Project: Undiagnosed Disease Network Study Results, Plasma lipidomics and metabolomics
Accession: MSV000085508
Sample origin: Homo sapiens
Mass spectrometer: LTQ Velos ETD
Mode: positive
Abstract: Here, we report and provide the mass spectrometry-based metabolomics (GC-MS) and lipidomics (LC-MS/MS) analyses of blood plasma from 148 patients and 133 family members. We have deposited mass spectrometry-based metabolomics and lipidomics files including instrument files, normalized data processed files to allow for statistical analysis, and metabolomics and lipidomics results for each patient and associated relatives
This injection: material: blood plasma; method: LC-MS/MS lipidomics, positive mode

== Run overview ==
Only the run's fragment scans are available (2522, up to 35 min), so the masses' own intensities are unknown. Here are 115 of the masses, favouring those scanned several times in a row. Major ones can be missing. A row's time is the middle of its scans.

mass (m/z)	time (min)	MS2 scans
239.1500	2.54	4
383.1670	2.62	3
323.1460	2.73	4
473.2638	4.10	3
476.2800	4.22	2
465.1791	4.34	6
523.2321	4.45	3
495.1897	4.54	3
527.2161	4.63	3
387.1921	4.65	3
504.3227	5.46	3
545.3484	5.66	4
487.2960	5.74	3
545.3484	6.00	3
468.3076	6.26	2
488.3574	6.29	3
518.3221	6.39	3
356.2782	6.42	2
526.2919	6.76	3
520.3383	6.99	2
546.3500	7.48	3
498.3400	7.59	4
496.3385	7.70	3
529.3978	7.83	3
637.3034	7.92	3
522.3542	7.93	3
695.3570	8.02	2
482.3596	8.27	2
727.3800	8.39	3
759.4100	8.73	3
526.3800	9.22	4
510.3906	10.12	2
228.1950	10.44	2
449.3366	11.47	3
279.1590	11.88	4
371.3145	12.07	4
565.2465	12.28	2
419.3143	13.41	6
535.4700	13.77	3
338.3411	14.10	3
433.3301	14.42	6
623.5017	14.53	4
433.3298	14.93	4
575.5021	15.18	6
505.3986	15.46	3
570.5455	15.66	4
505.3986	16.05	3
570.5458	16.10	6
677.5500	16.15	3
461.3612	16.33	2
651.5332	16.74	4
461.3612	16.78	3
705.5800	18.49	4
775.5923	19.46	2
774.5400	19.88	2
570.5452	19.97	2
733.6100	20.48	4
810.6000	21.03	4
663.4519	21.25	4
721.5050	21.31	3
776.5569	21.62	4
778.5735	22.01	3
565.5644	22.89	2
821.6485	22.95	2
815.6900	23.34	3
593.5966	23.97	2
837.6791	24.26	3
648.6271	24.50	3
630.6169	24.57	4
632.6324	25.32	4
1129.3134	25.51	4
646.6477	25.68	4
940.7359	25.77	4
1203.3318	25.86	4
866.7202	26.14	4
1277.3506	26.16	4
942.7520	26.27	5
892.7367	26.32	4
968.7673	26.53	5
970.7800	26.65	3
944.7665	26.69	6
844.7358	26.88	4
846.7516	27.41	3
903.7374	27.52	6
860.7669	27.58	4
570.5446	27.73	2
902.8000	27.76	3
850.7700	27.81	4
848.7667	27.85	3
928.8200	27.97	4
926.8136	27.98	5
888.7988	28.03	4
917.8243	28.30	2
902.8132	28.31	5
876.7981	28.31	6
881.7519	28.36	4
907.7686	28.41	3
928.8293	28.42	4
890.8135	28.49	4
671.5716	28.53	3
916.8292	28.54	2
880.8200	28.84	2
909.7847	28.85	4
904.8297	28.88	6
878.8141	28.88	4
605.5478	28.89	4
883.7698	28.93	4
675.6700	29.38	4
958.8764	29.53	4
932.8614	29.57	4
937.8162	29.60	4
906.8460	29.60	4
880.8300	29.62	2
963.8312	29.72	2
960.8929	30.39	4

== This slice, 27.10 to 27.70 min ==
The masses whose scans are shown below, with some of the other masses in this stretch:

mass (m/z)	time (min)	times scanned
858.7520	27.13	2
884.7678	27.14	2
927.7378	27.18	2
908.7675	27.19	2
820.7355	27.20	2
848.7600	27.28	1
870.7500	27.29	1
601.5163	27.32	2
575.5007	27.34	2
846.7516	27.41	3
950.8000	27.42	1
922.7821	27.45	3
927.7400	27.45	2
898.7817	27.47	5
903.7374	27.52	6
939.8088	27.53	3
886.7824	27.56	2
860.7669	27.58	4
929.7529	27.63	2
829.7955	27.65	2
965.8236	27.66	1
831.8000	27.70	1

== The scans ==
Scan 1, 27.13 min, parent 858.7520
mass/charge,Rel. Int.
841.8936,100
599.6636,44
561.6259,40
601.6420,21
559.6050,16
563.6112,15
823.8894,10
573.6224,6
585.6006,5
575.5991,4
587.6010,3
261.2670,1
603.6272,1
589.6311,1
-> Tentative composition C54H100NO6+. Much of the strong signal is not assigned to this ion.

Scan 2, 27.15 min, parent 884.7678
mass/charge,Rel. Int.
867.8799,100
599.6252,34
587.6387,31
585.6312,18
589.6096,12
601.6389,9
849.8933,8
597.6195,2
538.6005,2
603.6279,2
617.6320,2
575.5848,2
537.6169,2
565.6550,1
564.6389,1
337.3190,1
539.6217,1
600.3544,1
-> Tentative composition C56H102NO6+. Much of the strong signal is not assigned to this ion.

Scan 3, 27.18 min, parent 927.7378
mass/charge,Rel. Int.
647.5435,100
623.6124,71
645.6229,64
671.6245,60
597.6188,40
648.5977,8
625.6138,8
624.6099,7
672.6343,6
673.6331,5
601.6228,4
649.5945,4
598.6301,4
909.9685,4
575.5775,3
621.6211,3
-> Composition C59H100NaO6+; not identified further. A better scan would help confirm this.

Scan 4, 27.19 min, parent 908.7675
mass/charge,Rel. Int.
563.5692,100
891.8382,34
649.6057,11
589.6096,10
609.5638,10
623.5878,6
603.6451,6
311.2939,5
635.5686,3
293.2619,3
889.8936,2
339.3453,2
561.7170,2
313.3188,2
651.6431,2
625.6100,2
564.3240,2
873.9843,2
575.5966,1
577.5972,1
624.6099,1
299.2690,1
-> Tentative composition C58H102NO6+.

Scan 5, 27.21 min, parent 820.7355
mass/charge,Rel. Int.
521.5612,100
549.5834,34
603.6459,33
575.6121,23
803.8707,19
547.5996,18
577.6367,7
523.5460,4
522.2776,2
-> Tentative composition C51H98NO6+. A better scan would help confirm this.

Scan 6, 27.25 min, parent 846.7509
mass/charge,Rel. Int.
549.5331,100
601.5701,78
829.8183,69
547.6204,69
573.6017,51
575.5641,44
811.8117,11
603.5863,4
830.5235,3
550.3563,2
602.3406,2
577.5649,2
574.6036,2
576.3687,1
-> Tentative composition C53H100NO6+. A better scan would help confirm this.

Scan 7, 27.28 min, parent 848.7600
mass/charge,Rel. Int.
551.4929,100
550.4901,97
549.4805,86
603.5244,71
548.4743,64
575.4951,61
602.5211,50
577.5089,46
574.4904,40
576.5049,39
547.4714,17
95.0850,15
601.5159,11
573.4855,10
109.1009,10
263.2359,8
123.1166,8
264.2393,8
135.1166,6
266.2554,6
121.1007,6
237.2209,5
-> Composition C53H100NO6+; not identified further. The selected precursor is its M+2 isotope peak.

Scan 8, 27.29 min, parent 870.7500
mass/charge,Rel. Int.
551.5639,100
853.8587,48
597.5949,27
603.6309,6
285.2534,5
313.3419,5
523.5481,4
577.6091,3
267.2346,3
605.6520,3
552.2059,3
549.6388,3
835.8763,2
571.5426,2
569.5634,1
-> Tentative composition C55H100NO6+. Estimated probability 0.73.
Fragment ions: 597.5949 C42H77O+

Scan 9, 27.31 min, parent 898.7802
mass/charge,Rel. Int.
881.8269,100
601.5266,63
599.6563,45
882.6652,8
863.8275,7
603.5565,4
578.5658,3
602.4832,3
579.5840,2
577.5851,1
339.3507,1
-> Composition C57H104NO6+; not identified further. A better scan would help confirm this.

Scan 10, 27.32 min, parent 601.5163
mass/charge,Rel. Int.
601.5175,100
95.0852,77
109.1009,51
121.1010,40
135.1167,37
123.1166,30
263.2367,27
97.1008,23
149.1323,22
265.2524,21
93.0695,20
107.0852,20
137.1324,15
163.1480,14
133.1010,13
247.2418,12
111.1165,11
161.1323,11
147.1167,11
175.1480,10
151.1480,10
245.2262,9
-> Likely formula C39H70O5 ([M+H-H2O]+, ion C39H69O4+). Estimated probability 0.84.
Fragment ions: 601.5175 C39H69O4+ precursor; 265.2524 C18H33O+; 263.2367 C18H31O+; 247.2418 C18H31+; 245.2262 C18H29+; 175.1480 C13H19+; 163.1480 C12H19+; 161.1323 C12H17+; 151.1480 C11H19+; 149.1323 C11H17+; 147.1167 C11H15+; 137.1324 C10H17+; 135.1167 C10H15+; 133.1010 C10H13+; 123.1166 C9H15+; 121.1010 C9H13+; 111.1165 C8H15+; 109.1009 C8H13+; 107.0852 C8H11+; 97.1008 C7H13+; 95.0852 C7H11+; 93.0695 C7H9+

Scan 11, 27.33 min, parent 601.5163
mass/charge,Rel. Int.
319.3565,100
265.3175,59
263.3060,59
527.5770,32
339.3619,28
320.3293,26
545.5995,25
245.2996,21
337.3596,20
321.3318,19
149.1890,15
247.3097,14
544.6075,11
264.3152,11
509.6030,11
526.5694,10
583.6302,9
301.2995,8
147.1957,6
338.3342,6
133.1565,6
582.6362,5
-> Tentative composition C39H69O4+. A better scan would help confirm this.

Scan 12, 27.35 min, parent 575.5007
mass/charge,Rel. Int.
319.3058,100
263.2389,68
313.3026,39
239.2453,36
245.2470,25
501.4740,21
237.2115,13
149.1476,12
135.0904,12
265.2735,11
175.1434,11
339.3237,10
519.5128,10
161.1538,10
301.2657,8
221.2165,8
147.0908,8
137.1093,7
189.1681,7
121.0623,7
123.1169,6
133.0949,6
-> Tentative composition C37H67O4+.

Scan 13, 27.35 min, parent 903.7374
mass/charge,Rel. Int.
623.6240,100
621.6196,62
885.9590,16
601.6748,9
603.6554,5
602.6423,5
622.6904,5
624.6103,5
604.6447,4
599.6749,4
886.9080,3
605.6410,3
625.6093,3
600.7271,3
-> Composition C57H100NaO6+; not identified further. A better scan would help confirm this.

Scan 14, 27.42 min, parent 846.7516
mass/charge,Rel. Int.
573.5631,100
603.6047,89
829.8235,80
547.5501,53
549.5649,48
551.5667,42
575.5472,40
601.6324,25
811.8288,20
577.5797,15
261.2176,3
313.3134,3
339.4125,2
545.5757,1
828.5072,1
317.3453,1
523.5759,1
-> Tentative composition C53H100NO6+.

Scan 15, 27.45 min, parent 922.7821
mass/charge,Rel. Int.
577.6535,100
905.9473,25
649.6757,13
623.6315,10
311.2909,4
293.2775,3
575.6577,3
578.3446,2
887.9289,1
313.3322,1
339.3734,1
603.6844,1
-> Tentative composition C59H104NO6+.

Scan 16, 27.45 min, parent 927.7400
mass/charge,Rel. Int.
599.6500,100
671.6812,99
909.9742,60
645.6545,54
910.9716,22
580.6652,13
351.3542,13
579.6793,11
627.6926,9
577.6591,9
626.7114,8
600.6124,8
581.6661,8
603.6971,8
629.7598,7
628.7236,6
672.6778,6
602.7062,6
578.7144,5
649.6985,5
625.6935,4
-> Composition C59H100NaO6+; not identified further. A better scan would help confirm this.

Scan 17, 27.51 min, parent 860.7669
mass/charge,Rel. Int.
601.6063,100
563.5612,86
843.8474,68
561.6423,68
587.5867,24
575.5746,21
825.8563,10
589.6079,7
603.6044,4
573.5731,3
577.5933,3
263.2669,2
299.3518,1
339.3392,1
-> Tentative composition C54H102NO6+.

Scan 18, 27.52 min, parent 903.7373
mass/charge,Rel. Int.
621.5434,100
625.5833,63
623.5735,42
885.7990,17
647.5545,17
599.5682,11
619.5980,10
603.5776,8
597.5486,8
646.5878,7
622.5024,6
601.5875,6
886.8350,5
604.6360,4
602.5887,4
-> Likely formula C57H100O6 ([M+Na]+, ion C57H100NaO6+). A better scan would help confirm this. Estimated probability 0.88.
Fragment ions: 647.5545 C39H76NaO5+; 619.5980 C39H80NaO3+; 601.5875 C39H78NaO2+

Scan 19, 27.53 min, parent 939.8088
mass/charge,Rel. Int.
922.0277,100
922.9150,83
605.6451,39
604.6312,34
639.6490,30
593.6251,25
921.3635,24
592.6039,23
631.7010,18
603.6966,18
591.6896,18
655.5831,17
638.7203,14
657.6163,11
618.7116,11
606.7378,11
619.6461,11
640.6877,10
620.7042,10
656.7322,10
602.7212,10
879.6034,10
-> Tentative composition C59H107N2O6+. Another ion of the same compound would help confirm this.

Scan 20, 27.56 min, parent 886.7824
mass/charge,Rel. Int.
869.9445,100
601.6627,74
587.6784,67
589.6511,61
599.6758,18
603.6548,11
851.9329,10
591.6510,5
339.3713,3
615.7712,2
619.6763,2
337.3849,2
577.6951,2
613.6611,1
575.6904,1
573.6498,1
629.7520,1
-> Tentative composition C56H104NO6+.

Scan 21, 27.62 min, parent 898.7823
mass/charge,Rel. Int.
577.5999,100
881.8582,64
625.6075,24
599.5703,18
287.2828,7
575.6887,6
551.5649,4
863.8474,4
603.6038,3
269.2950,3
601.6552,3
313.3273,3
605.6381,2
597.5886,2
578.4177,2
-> Comes out with scan 18, and the two masses fit one molecule, C57H100O6, as [M+Na]+ there and [M+NH4]+ here. That would make the ion C57H104NO6+.

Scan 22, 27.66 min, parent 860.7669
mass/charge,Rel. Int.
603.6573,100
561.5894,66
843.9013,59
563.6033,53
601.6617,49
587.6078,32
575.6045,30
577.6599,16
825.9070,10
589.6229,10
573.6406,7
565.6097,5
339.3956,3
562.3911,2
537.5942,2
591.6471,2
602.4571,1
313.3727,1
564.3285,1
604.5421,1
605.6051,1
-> Tentative composition C54H102NO6+.

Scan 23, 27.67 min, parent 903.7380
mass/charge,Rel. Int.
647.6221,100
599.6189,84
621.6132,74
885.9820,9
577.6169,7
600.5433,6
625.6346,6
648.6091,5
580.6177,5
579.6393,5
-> Composition C57H100NaO6+; not identified further. A better scan would help confirm this.

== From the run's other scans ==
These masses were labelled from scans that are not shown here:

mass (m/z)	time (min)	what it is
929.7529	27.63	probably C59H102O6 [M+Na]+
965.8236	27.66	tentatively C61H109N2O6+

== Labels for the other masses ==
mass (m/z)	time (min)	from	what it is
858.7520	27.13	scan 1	tentatively C54H100NO6+ (the spectrum may be mixed)
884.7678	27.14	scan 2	tentatively C56H102NO6+ (the spectrum may be mixed)
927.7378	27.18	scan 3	probably C59H100NaO6+
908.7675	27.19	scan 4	tentatively C58H102NO6+
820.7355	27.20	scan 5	tentatively C51H98NO6+
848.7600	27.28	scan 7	perhaps an isotope peak of C53H100NO6+
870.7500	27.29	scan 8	tentatively C55H100NO6+
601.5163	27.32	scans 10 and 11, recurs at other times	probably C39H70O5 [M+H-H2O]+ (perhaps background, or a peak's tail)
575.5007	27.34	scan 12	tentatively C37H67O4+
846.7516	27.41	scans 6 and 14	tentatively C53H100NO6+
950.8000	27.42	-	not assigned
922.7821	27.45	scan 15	tentatively C59H104NO6+
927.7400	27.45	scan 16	probably C59H100NaO6+
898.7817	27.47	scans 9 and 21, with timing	probably [M+NH4]+ of the molecule that gives 903.7374 (C57H100O6)
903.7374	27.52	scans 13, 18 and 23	probably C57H100O6 [M+Na]+
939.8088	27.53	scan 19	tentatively C59H107N2O6+
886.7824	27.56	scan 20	tentatively C56H104NO6+
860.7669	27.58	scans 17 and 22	tentatively C54H102NO6+
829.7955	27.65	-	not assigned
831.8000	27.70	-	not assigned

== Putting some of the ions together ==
- At 27.52 min, 2 masses probably come from one molecule, C57H100O6: 903.7374 [M+Na]+ and 898.7817 [M+NH4]+.